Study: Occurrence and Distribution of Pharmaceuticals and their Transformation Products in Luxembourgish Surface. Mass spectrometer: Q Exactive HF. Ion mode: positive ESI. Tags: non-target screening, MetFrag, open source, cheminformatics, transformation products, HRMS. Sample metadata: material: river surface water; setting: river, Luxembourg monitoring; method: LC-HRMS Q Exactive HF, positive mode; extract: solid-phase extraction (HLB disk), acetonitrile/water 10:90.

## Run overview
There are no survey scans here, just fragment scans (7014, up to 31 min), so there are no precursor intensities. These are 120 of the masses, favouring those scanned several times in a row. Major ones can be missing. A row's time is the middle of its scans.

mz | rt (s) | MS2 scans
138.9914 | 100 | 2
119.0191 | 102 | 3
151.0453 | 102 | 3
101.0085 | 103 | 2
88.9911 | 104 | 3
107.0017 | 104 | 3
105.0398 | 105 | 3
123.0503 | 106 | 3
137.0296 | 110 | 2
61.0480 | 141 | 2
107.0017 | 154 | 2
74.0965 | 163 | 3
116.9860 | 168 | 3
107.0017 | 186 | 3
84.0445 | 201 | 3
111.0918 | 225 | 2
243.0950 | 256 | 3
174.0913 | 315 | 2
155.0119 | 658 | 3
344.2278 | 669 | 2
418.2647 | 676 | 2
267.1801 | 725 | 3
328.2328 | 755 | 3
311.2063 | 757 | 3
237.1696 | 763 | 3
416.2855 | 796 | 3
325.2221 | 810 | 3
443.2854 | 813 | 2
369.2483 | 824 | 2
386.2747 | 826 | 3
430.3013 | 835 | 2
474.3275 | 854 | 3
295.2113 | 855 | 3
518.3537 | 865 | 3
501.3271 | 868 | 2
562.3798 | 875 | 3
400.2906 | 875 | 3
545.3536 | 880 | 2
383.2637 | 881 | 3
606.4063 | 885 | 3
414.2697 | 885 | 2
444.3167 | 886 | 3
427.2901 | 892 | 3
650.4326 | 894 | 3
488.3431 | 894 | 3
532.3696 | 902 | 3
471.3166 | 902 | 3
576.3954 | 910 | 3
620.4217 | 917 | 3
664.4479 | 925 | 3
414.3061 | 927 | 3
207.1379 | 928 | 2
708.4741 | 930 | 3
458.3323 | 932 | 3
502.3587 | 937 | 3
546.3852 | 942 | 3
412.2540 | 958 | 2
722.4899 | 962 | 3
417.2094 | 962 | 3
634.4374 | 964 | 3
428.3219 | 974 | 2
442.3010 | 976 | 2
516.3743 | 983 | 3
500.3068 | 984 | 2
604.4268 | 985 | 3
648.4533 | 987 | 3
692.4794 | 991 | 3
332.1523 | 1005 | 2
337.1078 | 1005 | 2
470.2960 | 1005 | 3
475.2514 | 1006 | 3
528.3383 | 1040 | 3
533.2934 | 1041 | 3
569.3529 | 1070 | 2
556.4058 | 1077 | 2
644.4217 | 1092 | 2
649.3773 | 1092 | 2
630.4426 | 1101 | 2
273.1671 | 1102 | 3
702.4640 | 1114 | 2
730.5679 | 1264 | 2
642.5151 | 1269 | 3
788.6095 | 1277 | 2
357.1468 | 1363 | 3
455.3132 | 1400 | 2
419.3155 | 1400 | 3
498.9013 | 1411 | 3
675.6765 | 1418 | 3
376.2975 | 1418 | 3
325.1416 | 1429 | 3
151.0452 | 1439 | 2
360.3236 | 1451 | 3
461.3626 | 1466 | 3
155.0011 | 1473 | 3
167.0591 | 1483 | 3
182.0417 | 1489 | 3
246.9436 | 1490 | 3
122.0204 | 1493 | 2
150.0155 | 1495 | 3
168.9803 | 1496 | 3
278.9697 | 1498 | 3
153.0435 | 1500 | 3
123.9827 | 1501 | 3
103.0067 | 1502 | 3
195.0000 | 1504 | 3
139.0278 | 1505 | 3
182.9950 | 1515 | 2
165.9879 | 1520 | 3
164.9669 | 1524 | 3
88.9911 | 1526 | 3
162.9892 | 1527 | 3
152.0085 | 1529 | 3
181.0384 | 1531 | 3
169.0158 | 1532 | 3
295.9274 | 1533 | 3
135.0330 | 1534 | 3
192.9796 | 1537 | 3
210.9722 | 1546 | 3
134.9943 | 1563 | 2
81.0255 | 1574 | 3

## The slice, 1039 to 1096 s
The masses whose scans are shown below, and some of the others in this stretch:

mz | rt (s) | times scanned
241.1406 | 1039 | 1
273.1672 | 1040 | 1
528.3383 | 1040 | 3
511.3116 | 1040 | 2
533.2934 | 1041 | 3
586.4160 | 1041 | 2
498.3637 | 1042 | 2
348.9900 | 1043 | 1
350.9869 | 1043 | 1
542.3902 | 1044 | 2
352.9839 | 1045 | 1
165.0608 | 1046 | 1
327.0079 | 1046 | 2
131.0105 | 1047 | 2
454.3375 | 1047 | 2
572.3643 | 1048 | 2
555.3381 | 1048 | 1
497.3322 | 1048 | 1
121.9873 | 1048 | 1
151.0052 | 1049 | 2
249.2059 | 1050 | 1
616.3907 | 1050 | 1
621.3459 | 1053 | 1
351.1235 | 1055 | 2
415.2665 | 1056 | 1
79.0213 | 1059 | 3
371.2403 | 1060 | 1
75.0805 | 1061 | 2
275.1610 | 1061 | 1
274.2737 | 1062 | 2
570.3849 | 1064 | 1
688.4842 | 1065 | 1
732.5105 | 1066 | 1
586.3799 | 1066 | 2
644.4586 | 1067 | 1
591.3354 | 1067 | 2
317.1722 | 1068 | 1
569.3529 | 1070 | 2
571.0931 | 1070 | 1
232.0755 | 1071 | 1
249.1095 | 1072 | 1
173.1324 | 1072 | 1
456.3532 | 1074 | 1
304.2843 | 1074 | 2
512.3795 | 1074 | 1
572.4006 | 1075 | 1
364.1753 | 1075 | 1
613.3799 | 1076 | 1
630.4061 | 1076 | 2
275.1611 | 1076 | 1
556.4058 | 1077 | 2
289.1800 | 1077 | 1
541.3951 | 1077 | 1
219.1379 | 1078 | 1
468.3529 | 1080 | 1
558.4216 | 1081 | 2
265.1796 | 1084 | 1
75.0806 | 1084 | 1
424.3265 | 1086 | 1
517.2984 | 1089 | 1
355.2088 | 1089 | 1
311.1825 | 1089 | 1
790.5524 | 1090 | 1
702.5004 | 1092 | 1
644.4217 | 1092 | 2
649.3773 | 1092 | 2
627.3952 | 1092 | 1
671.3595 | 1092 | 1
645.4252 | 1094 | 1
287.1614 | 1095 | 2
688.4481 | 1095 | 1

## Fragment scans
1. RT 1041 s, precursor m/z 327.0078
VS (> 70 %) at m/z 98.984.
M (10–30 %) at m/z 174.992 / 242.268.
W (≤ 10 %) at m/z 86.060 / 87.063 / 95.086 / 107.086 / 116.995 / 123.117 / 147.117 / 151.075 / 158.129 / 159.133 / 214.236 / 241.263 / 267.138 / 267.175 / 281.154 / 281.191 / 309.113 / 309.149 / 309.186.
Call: Likely formula C9H18Cl3O4P ([M+H]+, ion C9H19Cl3O4P+). Likely class: Organic phosphoric acids and derivatives. This scan alone may not settle the call.
Possible structures for C9H18Cl3O4P [M+H]+ (probability):
  Tris(1-chloro-2-propyl)phosphate, CC(CCl)OP(=O)(OC(C)CCl)OC(C)CCl (0.24)
  Tris(2-chloropropyl) phosphate, CC(Cl)COP(=O)(OCC(C)Cl)OCC(C)Cl (0.11)
  other (0.65)

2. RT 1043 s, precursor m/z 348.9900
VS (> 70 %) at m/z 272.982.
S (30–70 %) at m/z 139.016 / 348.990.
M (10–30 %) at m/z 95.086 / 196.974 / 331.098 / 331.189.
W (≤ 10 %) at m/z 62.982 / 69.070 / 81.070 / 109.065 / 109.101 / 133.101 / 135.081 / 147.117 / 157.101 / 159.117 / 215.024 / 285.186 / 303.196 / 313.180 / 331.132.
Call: Appears at about the same time as scan 1, and together they fit one molecule, C9H18Cl3O4P, as [M+H]+ there and [M+Na]+ here. [M+Na]+ of C9H18Cl3O4P; probably Tris(1-chloro-2-propyl)phosphate, CC(CCl)OP(=O)(OC(C)CCl)OC(C)CCl or a near isomer. Likely class: Organic phosphoric acids and derivatives.
Annotated peaks:
  348.990 precursor
  135.081 C9H11O+
  109.101 C8H13+
  109.065 C7H9O+
  95.086 C7H11+
  81.070 C6H9+
  69.070 C5H9+
Possible structures for C9H18Cl3O4P [M+Na]+ (probability):
  Tris(1-chloro-2-propyl)phosphate, CC(CCl)OP(=O)(OC(C)CCl)OC(C)CCl (0.37)
  Tris(3-chloropropyl) phosphate, O=P(OCCCCl)(OCCCCl)OCCCCl (0.07)
  Tris(2-chloropropyl) phosphate, CC(Cl)COP(=O)(OCC(C)Cl)OCC(C)Cl (0.05)
  other (0.51)

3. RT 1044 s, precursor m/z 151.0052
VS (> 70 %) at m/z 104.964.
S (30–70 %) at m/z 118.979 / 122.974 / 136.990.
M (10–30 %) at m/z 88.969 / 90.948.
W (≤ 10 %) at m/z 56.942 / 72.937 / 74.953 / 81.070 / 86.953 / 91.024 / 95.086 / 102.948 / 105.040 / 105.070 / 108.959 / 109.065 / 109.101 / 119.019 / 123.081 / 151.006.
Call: Reads as inorganic or metal-containing ion.

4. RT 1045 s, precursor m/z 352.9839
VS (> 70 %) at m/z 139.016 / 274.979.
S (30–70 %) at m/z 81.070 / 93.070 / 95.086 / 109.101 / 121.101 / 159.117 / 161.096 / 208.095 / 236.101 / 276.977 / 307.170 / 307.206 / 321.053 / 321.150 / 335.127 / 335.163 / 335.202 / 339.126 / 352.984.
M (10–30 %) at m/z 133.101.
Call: Reads as inorganic or metal-containing ion. This scan alone may not settle the call.

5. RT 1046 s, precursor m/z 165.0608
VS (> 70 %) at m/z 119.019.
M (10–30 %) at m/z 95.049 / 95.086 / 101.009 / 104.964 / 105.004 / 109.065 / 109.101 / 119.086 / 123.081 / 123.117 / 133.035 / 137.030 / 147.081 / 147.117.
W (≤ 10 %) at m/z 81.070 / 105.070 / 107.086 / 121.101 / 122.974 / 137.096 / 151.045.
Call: Reads as magnesium adduct ion (MgC4H13O5+).

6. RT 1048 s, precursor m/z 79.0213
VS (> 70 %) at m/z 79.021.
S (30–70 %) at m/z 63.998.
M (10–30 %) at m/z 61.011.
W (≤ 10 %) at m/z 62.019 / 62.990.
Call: C2H6OS, seen as [M+H]+; assigned to Dimethyl sulfoxide, C[S+](C)[O-].
Annotated peaks:
  79.021 precursor
  61.011 C2H5S+ (loss of H2O)
Possible structures for C2H6OS [M+H]+ (probability):
  Dimethyl sulfoxide, C[S+](C)[O-] (0.90)
  other (0.10)

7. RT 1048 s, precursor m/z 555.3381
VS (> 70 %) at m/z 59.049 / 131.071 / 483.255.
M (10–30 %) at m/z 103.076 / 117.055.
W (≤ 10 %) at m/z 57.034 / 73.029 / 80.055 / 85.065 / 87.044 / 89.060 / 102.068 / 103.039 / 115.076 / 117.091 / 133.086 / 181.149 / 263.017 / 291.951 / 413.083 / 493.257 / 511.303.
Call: Best ion formula, uncertain: C26H51O12+.
Annotated peaks:
  131.071 C6H11O3+
  117.091 C6H13O2+
  117.055 C5H9O3+
  103.076 C5H11O2+
  89.060 C4H9O2+
  87.044 C4H7O2+
  59.049 C3H7O+

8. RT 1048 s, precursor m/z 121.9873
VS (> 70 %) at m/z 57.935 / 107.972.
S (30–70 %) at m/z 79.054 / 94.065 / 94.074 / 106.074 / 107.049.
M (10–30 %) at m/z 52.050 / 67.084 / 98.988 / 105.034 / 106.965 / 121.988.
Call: Reads as inorganic or metal-containing ion. This scan alone may not settle the call.

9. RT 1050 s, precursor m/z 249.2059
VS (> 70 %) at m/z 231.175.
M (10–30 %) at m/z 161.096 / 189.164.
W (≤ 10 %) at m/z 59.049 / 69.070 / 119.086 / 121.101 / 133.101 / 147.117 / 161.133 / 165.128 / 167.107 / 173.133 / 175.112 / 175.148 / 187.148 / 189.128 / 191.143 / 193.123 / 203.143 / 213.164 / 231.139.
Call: Best ion formula, uncertain: C13H29O4+. This spectrum alone may not be enough to confirm it. Some main peaks are unassigned, so the spectrum may be mixed.

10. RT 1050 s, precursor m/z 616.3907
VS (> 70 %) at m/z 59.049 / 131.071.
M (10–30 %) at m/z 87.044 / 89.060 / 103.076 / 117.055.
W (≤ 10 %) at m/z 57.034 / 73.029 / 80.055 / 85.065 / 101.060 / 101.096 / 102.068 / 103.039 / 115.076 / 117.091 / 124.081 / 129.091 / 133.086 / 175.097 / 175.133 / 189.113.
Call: Likely formula C28H54O13 ([M+NH4]+, ion C28H58NO13+). Likely class: Carboxylic acids and derivatives.
Annotated peaks:
  133.086 C6H13O3+
  131.071 C6H11O3+
  117.091 C6H13O2+
  117.055 C5H9O3+
  103.076 C5H11O2+
  103.039 C4H7O3+
  89.060 C4H9O2+
  87.044 C4H7O2+
  73.029 C3H5O2+
  59.049 C3H7O+
Possible structures for C28H54O13 [M+NH4]+ (probability):
  CC(C)(C)OC(=O)COCCOCCOCCOCCOCCOCCOCCOCCOCC(=O)OC(C)(C)C (0.12)
  other (0.88)

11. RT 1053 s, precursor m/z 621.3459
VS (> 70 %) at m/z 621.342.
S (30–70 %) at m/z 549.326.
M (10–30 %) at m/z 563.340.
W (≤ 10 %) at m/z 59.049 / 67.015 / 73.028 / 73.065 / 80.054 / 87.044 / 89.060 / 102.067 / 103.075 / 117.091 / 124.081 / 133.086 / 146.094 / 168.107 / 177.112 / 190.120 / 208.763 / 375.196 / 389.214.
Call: Appears at about the same time as scan 10, and the two masses fit one molecule, C28H54O13, as [M+NH4]+ there and [M+Na]+ here. From this scan alone: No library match. No confident formula. By mass alone: 89.060 C4H9O2+, 59.049 C3H7O+.

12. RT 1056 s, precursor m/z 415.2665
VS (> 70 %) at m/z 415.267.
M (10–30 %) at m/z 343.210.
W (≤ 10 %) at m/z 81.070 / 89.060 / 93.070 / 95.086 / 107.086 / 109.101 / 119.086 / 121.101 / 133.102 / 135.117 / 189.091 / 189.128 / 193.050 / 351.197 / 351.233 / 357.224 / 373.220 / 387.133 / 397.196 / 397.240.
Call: Likely formula C20H40O7 ([M+Na]+, ion C20H40NaO7+). Another ion of the same compound would help confirm this.
Annotated peaks:
  415.267 precursor
  373.220 C17H34NaO7+ (loss of C3H6)
  357.224 C17H34NaO6+ (loss of C3H6O)
  343.210 C16H32NaO6+ (loss of C4H8O)
  189.128 C13H17O+
  189.091 C12H13O2+
  135.117 C10H15+
  133.102 C10H13+
  121.101 C9H13+
  119.086 C9H11+
  109.101 C8H13+
  107.086 C8H11+
  95.086 C7H11+
  93.070 C7H9+
  89.060 C4H9O2+
  81.070 C6H9+

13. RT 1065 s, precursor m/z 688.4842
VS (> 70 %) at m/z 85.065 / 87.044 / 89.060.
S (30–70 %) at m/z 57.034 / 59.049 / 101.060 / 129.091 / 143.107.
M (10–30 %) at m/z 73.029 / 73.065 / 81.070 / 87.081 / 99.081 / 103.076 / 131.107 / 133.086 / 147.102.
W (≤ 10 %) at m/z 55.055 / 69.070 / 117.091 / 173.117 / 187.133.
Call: Best ion formula, uncertain: C33H70NO13+. This spectrum alone may not be enough to confirm it.
Annotated peaks:
  187.133 C10H19O3+
  173.117 C9H17O3+
  147.102 C7H15O3+
  143.107 C8H15O2+
  133.086 C6H13O3+
  131.107 C7H15O2+
  129.091 C7H13O2+
  117.091 C6H13O2+
  103.076 C5H11O2+
  101.060 C5H9O2+
  99.081 C6H11O+
  89.060 C4H9O2+
  87.081 C5H11O+
  87.044 C4H7O2+
  85.065 C5H9O+
  81.070 C6H9+
  73.065 C4H9O+
  73.029 C3H5O2+
  69.070 C5H9+
  59.049 C3H7O+
  57.034 C3H5O+
  55.055 C4H7+
Possible structures for C33H66O13 [M+NH4]+ (probability):
  CC(O)COC(C)COC(C)COC(C)COC(C)COC(C)COC(C)COC(C)COC(C)COC(C)COCCC(=O)O (0.09)
  CCCCCCCCOCCOCCOCCOCCOCCOCCOCCOCCOCCOCCOCCC(=O)OCC (0.07)
  CCCCCCOCCOCCOCCOCCOCCOCCOCCOCCOCCOCCOCCC(=O)OC(C)(C)C (0.04)
  other (0.80)

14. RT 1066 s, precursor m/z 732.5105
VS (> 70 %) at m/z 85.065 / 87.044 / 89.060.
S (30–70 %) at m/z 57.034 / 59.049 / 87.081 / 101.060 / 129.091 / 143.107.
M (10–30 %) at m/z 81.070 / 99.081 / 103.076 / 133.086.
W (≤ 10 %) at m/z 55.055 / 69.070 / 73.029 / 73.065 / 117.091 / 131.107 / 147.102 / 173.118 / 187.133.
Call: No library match. Tentative formulas, best first: C35H74NO14+, score 0.19. By mass alone: 143.107 C8H15O2+, 133.086 C6H13O3+, 129.091 C7H13O2+, 117.091 C6H13O2+, 103.076 C5H11O2+, 101.060 C5H9O2+, 99.081 C6H11O+, 89.060 C4H9O2+, 87.081 C5H11O+, 87.044 C4H7O2+, 85.065 C5H9O+, 81.070 C6H9+, 73.065 C4H9O+, 73.029 C3H5O2+, 69.070 C5H9+, 59.049 C3H7O+, 57.034 C3H5O+, 55.055 C4H7+.

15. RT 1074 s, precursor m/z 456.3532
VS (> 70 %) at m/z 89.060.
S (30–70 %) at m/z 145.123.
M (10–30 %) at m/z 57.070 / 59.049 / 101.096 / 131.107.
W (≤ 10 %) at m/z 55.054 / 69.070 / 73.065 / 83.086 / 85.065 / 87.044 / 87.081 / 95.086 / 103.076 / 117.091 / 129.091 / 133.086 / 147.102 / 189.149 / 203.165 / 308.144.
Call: [M+NH4]+ of C22H46O8; best candidate, uncertain: CCCCOCCOCCOCCOCCOCCOCCOCCOCCCC. Likely class: Organooxygen compounds.
Annotated peaks:
  203.165 C11H23O3+
  145.123 C8H17O2+
  133.086 C6H13O3+
  131.107 C7H15O2+
  103.076 C5H11O2+
  101.096 C6H13O+
  89.060 C4H9O2+
  87.044 C4H7O2+
  83.086 C6H11+
  73.065 C4H9O+
  59.049 C3H7O+
  57.070 C4H9+
  55.054 C4H7+
Possible structures for C22H46O8 [M+NH4]+ (probability):
  CCCCOCCOCCOCCOCCOCCOCCOCCOCCCC (0.61)
  other (0.39)

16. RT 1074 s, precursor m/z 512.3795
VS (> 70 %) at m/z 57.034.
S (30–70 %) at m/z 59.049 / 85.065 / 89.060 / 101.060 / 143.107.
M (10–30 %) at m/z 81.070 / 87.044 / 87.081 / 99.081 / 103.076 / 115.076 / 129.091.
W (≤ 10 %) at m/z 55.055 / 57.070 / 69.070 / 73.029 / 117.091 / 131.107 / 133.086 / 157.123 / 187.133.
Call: Likely formula C25H50O9 ([M+NH4]+, ion C25H54NO9+). This scan alone may not settle the call.
Annotated peaks:
  187.133 C10H19O3+
  157.123 C9H17O2+
  143.107 C8H15O2+
  133.086 C6H13O3+
  131.107 C7H15O2+
  129.091 C7H13O2+
  117.091 C6H13O2+
  115.076 C6H11O2+
  103.076 C5H11O2+
  101.060 C5H9O2+
  99.081 C6H11O+
  89.060 C4H9O2+
  87.081 C5H11O+
  87.044 C4H7O2+
  85.065 C5H9O+
  81.070 C6H9+
  73.029 C3H5O2+
  69.070 C5H9+
  59.049 C3H7O+
  57.070 C4H9+
  57.034 C3H5O+
  55.055 C4H7+

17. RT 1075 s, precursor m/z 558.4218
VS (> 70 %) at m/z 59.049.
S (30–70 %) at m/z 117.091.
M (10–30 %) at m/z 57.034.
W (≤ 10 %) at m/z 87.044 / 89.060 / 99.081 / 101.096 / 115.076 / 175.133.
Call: C27H56O10, seen as [M+NH4]+; assigned to PPG (9), CC(O)COC(C)COC(C)COC(C)COC(C)COC(C)COC(C)COC(C)COC(C)CO. Likely class: Organooxygen compounds.
Annotated peaks:
  175.133 C9H19O3+
  117.091 C6H13O2+
  59.049 C3H7O+
  57.034 C3H5O+
Possible structures for C27H56O10 [M+NH4]+ (probability):
  PPG (9), CC(O)COC(C)COC(C)COC(C)COC(C)COC(C)COC(C)COC(C)COC(C)CO (0.97)
  other (0.03)

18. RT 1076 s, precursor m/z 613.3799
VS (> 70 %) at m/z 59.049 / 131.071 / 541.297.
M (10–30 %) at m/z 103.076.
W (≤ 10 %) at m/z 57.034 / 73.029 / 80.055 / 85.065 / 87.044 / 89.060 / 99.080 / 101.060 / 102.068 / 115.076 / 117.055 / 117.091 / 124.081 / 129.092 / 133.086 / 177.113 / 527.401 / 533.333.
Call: Best ion formula, uncertain: C29H57O13+. Another ion of the same compound would help confirm this.
Annotated peaks:
  133.086 C6H13O3+
  131.071 C6H11O3+
  117.091 C6H13O2+
  117.055 C5H9O3+
  103.076 C5H11O2+
  89.060 C4H9O2+
  59.049 C3H7O+

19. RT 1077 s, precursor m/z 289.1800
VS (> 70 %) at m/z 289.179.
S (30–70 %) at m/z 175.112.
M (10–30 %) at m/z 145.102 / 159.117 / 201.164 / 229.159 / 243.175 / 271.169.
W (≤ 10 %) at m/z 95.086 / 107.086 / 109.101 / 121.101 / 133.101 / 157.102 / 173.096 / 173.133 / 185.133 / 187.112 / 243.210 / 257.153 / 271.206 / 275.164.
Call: The ion is C18H25O3+.
Annotated peaks:
  289.179 precursor
  275.164 C17H23O3+ (loss of CH2)
  271.169 C18H23O2+ (loss of H2O)
  257.153 C17H21O2+ (loss of CH4O)
  243.175 C17H23O+ (loss of CH2O2)
  229.159 C16H21O+ (loss of C2H4O2)
  201.164 C15H21+ (loss of C3H4O3)
  187.112 C13H15O+
  185.133 C14H17+
  175.112 C12H15O+
  173.133 C13H17+
  173.096 C12H13O+
  159.117 C12H15+
  157.102 C12H13+
  145.102 C11H13+
  133.101 C10H13+
  121.101 C9H13+
  109.101 C8H13+
  107.086 C8H11+
  95.086 C7H11+

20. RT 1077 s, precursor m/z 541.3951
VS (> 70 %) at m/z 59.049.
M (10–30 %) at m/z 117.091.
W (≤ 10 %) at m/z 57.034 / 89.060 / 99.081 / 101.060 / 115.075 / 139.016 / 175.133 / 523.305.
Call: Elutes with scan 17, and together they fit one molecule, C27H56O10, as [M+NH4]+ there and [M+H]+ here. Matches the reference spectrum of PPG (9). Formula C27H56O10, ion [M+H]+, structure CC(O)COC(C)COC(C)COC(C)COC(C)COC(C)COC(C)COC(C)COC(C)CO. Belongs to Organic oxygen compounds > Organooxygen compounds.
Annotated peaks:
  175.133 C9H19O3+
  117.091 C6H13O2+
  115.075 C6H11O2+
  99.081 C6H11O+
  59.049 C3H7O+
  57.034 C3H5O+

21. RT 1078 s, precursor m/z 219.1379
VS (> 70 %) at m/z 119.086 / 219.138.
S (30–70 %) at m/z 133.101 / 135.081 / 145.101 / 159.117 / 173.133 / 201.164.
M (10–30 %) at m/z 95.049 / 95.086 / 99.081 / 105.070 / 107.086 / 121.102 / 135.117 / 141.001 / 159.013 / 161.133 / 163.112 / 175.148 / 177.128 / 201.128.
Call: The ion is C14H19O2+.
Annotated peaks:
  219.138 precursor
  201.128 C14H17O+ (loss of H2O)
  177.128 C12H17O+ (loss of C2H2O)
  175.148 C13H19+ (loss of CO2)
  173.133 C13H17+ (loss of CH2O2)
  163.112 C11H15O+ (loss of C3H4O)
  161.133 C12H17+ (loss of C2H2O2)
  159.117 C12H15+ (loss of C2H4O2)
  145.101 C11H13+ (loss of C3H6O2)
  135.117 C10H15+ (loss of C4H4O2)
  135.081 C9H11O+ (loss of C5H8O)
  133.101 C10H13+ (loss of C4H6O2)
  121.102 C9H13+ (loss of C5H6O2)
  119.086 C9H11+
  107.086 C8H11+
  105.070 C8H9+
  99.081 C6H11O+
  95.086 C7H11+
  95.049 C6H7O+

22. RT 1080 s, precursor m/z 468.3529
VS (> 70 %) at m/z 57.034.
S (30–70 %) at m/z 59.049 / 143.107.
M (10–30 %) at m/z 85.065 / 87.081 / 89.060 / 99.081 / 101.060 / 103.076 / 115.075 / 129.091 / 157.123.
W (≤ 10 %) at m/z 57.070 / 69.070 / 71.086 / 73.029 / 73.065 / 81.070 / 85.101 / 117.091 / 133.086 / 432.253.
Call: Best ion formula, uncertain: C23H50NO8+. This scan alone may not settle the call.
Annotated peaks:
  157.123 C9H17O2+
  143.107 C8H15O2+
  133.086 C6H13O3+
  129.091 C7H13O2+
  117.091 C6H13O2+
  115.075 C6H11O2+
  103.076 C5H11O2+
  101.060 C5H9O2+
  99.081 C6H11O+
  89.060 C4H9O2+
  87.081 C5H11O+
  85.101 C6H13+
  85.065 C5H9O+
  81.070 C6H9+
  73.029 C3H5O2+
  71.086 C5H11+
  69.070 C5H9+
  59.049 C3H7O+
  57.070 C4H9+
  57.034 C3H5O+

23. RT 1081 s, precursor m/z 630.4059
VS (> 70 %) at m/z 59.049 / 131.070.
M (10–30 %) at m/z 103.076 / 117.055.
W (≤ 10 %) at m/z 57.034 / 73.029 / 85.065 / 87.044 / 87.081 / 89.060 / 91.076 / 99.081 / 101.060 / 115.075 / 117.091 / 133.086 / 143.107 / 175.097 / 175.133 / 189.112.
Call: Likely formula C29H56O13 ([M+NH4]+, ion C29H60NO13+).
Annotated peaks:
  131.070 C6H11O3+
  117.091 C6H13O2+
  117.055 C5H9O3+
  103.076 C5H11O2+
  89.060 C4H9O2+
  59.049 C3H7O+

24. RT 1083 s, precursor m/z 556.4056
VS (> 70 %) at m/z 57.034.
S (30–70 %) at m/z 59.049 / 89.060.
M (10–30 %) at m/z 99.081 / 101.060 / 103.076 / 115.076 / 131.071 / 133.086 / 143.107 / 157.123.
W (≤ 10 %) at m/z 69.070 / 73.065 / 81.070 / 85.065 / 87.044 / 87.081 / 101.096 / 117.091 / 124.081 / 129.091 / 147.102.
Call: Likely formula C27H54O10 ([M+NH4]+, ion C27H58NO10+). Likely class: Organooxygen compounds.
Annotated peaks:
  157.123 C9H17O2+
  147.102 C7H15O3+
  143.107 C8H15O2+
  133.086 C6H13O3+
  131.071 C6H11O3+
  129.091 C7H13O2+
  117.091 C6H13O2+
  115.076 C6H11O2+
  103.076 C5H11O2+
  101.096 C6H13O+
  101.060 C5H9O2+
  99.081 C6H11O+
  89.060 C4H9O2+
  87.081 C5H11O+
  87.044 C4H7O2+
  85.065 C5H9O+
  81.070 C6H9+
  73.065 C4H9O+
  69.070 C5H9+
  59.049 C3H7O+
  57.034 C3H5O+

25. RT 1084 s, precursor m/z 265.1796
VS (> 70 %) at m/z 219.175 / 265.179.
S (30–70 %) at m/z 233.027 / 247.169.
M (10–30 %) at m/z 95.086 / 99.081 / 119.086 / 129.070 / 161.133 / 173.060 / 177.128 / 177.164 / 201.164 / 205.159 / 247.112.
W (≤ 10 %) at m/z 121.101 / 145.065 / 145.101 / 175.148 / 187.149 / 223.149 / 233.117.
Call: The ion is C16H25O3+.
Annotated peaks:
  265.179 precursor
  247.169 C16H23O2+ (loss of H2O)
  219.175 C15H23O+ (loss of CH2O2)
  205.159 C14H21O+ (loss of C2H4O2)
  201.164 C15H21+ (loss of CH2O2 + H2O)
  187.149 C14H19+ (loss of C2H6O3)
  177.164 C13H21+ (loss of C3H4O3)
  177.128 C12H17O+ (loss of C4H8O2)
  175.148 C13H19+ (loss of C3H6O3)
  161.133 C12H17+
  145.101 C11H13+
  145.065 C10H9O+
  129.070 C10H9+
  121.101 C9H13+
  119.086 C9H11+
  99.081 C6H11O+
  95.086 C7H11+

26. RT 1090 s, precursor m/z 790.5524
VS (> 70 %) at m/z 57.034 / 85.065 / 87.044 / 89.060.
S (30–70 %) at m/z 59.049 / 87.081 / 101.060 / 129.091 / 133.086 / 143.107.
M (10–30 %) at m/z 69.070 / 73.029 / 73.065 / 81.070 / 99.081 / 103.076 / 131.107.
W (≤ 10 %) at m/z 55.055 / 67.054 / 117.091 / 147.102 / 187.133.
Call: Best ion formula, uncertain: C38H80NO15+. This spectrum alone may not be enough to confirm it.
Annotated peaks:
  187.133 C10H19O3+
  147.102 C7H15O3+
  143.107 C8H15O2+
  133.086 C6H13O3+
  131.107 C7H15O2+
  129.091 C7H13O2+
  117.091 C6H13O2+
  103.076 C5H11O2+
  101.060 C5H9O2+
  99.081 C6H11O+
  89.060 C4H9O2+
  87.081 C5H11O+
  87.044 C4H7O2+
  85.065 C5H9O+
  81.070 C6H9+
  73.065 C4H9O+
  73.029 C3H5O2+
  69.070 C5H9+
  67.054 C5H7+
  59.049 C3H7O+
  57.034 C3H5O+
  55.055 C4H7+
Possible structures for C38H76O15 [M+NH4]+ (probability):
  CCCCCCCCCCCC(=O)OCCOCCOCCOCCOCCOCCOCCOCCOCCOCCOCCOCCOCCO (0.32)
  other (0.68)

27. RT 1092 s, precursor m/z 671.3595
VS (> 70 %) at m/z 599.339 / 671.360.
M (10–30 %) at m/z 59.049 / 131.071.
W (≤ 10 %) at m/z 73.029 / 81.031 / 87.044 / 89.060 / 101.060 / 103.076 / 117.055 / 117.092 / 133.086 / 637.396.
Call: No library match. Tentative formulas, best first: C41H51O8+, score 0.28; C29H55N2O15+, score 0.27. By mass alone: 131.071 C6H11O3+, 89.060 C4H9O2+, 59.049 C3H7O+.

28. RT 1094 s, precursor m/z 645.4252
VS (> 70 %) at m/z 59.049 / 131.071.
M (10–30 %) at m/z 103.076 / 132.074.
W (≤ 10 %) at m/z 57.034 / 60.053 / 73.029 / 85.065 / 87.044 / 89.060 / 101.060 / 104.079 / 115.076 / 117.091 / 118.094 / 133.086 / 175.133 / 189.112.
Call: Likely formula C30H58O13 ([M+NH4]+, ion C30H62NO13+). What was isolated is the M+1 isotope of that ion.

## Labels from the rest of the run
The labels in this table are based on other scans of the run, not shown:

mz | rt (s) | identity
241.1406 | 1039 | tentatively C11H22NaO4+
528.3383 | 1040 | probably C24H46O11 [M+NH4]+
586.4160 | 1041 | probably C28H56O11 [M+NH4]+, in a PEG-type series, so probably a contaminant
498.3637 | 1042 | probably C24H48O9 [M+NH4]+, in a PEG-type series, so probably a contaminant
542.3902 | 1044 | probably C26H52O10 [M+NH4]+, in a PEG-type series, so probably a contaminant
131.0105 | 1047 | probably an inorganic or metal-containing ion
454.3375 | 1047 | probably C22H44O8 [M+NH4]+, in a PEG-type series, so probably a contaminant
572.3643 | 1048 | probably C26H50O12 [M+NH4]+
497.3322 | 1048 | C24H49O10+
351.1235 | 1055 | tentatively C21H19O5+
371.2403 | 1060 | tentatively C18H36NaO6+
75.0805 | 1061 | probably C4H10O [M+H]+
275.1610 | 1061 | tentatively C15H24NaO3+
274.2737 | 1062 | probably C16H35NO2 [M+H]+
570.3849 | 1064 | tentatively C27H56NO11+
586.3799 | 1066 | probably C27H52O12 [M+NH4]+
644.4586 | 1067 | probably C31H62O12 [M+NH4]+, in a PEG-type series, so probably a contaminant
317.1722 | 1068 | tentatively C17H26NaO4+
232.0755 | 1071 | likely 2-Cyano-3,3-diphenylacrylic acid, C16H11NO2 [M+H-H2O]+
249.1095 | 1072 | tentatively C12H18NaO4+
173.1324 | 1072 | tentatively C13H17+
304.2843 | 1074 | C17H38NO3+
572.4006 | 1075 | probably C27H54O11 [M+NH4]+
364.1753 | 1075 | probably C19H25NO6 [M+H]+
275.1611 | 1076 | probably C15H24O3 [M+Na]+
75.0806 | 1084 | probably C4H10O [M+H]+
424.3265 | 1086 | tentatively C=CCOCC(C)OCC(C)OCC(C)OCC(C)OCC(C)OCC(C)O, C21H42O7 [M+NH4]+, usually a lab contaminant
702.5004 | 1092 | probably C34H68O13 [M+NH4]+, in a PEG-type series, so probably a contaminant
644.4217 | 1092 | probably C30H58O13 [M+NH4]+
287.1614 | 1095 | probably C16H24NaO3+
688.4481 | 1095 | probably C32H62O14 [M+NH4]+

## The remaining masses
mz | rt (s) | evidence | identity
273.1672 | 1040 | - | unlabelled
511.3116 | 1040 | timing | probably [M+H]+ of the molecule that gives 528.3383 (C24H46O11)
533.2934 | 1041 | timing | probably [M+Na]+ of the molecule that gives 528.3383 (C24H46O11)
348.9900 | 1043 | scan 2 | likely Tris(1-chloro-2-propyl)phosphate or an isomer, C9H18Cl3O4P [M+Na]+, usually a lab contaminant
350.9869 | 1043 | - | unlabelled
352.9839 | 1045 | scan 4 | probably an inorganic or metal-containing ion
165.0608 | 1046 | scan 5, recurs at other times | probably a magnesium adduct ion (perhaps background, or a peak's tail)
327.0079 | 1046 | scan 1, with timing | probably [M+H]+ of the molecule that gives 348.9900 (likely Tris(1-chloro-2-propyl)phosphate or an isomer), usually a lab contaminant
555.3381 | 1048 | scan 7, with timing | probably [M+H]+ of the molecule that gives 572.3643 (C26H50O12)
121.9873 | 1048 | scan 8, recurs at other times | probably an inorganic or metal-containing ion (perhaps background, or a peak's tail)
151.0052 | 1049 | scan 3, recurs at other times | probably an inorganic or metal-containing ion (perhaps background, or a peak's tail)
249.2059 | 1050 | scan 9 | tentatively C13H29O4+ (the spectrum may be mixed)
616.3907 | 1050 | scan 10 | probably C28H54O13 [M+NH4]+
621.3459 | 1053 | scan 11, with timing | probably [M+Na]+ of the molecule that gives 616.3907 (C28H54O13)
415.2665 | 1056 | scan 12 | probably C20H40O7 [M+Na]+
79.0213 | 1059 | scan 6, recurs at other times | Dimethyl sulfoxide, C2H6OS [M+H]+, usually a lab contaminant (perhaps background, or a peak's tail)
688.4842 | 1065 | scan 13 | tentatively C33H70NO13+, in a PEG-type series, so probably a contaminant
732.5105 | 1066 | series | likely a PEG-type polymer or detergent, in a series with steps of C2H4O
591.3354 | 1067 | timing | probably [M+Na]+ of the molecule that gives 586.3799 (C27H52O12)
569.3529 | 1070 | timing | probably [M+H]+ of the molecule that gives 586.3799 (C27H52O12)
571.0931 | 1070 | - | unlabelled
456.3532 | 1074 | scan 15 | tentatively CCCCOCCOCCOCCOCCOCCOCCOCCOCCCC, C22H46O8 [M+NH4]+, usually a lab contaminant
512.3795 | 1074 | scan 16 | probably C25H50O9 [M+NH4]+, in a PEG-type series, so probably a contaminant
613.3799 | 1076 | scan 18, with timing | probably [M+H]+ of the molecule that gives 630.4061 (C29H56O13)
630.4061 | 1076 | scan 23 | probably C29H56O13 [M+NH4]+
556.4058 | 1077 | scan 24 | probably C27H54O10 [M+NH4]+, in a PEG-type series, so probably a contaminant
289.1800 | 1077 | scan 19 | C18H25O3+
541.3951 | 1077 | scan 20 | putatively PPG (9), C27H56O10 [M+H]+, usually a lab contaminant
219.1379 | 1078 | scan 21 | C14H19O2+
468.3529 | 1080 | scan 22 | tentatively C23H50NO8+, in a PEG-type series, so probably a contaminant
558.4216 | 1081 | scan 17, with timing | probably [M+NH4]+ of the molecule that gives 541.3951 (putatively PPG (9)), usually a lab contaminant
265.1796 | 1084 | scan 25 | C16H25O3+
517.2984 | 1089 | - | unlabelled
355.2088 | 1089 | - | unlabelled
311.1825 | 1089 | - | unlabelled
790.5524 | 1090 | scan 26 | tentatively C38H80NO15+, in a PEG-type series, so probably a contaminant
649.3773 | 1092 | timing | probably [M+Na]+ of the molecule that gives 644.4217 (C30H58O13)
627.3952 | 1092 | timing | probably [M+H]+ of the molecule that gives 644.4217 (C30H58O13)
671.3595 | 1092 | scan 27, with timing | probably [M+2Na-H]+ of the molecule that gives 644.4217 (C30H58O13)
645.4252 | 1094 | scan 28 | perhaps an isotope peak of C30H62NO13+

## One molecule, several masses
- At 1040 s, 3 masses probably come from one molecule, C24H46O11: 528.3383 [M+NH4]+, 511.3116 [M+H]+ and 533.2934 [M+Na]+.
- At 1043 s, 2 masses probably come from one molecule, likely Tris(1-chloro-2-propyl)phosphate or an isomer (C9H18Cl3O4P), usually a lab contaminant: 348.9900 [M+Na]+ and 327.0079 [M+H]+.
- At 1048 s, 2 masses probably come from one molecule, C26H50O12: 572.3643 [M+NH4]+ and 555.3381 [M+H]+.
- At 1050 s, 2 masses probably come from one molecule, C28H54O13: 616.3907 [M+NH4]+ and 621.3459 [M+Na]+.
- At 1066 s, 3 masses probably come from one molecule, C27H52O12: 586.3799 [M+NH4]+, 569.3529 [M+H]+ and 591.3354 [M+Na]+.
- At 1076 s, 2 masses probably come from one molecule, C29H56O13: 630.4061 [M+NH4]+ and 613.3799 [M+H]+.
- At 1077 s, 2 masses probably come from one molecule, putatively PPG (9) (C27H56O10), usually a lab contaminant: 541.3951 [M+H]+ and 558.4216 [M+NH4]+.
- At 1092 s, 4 masses probably come from one molecule, C30H58O13: 644.4217 [M+NH4]+, 627.3952 [M+H]+, 649.3773 [M+Na]+ and 671.3595 [M+2Na-H]+.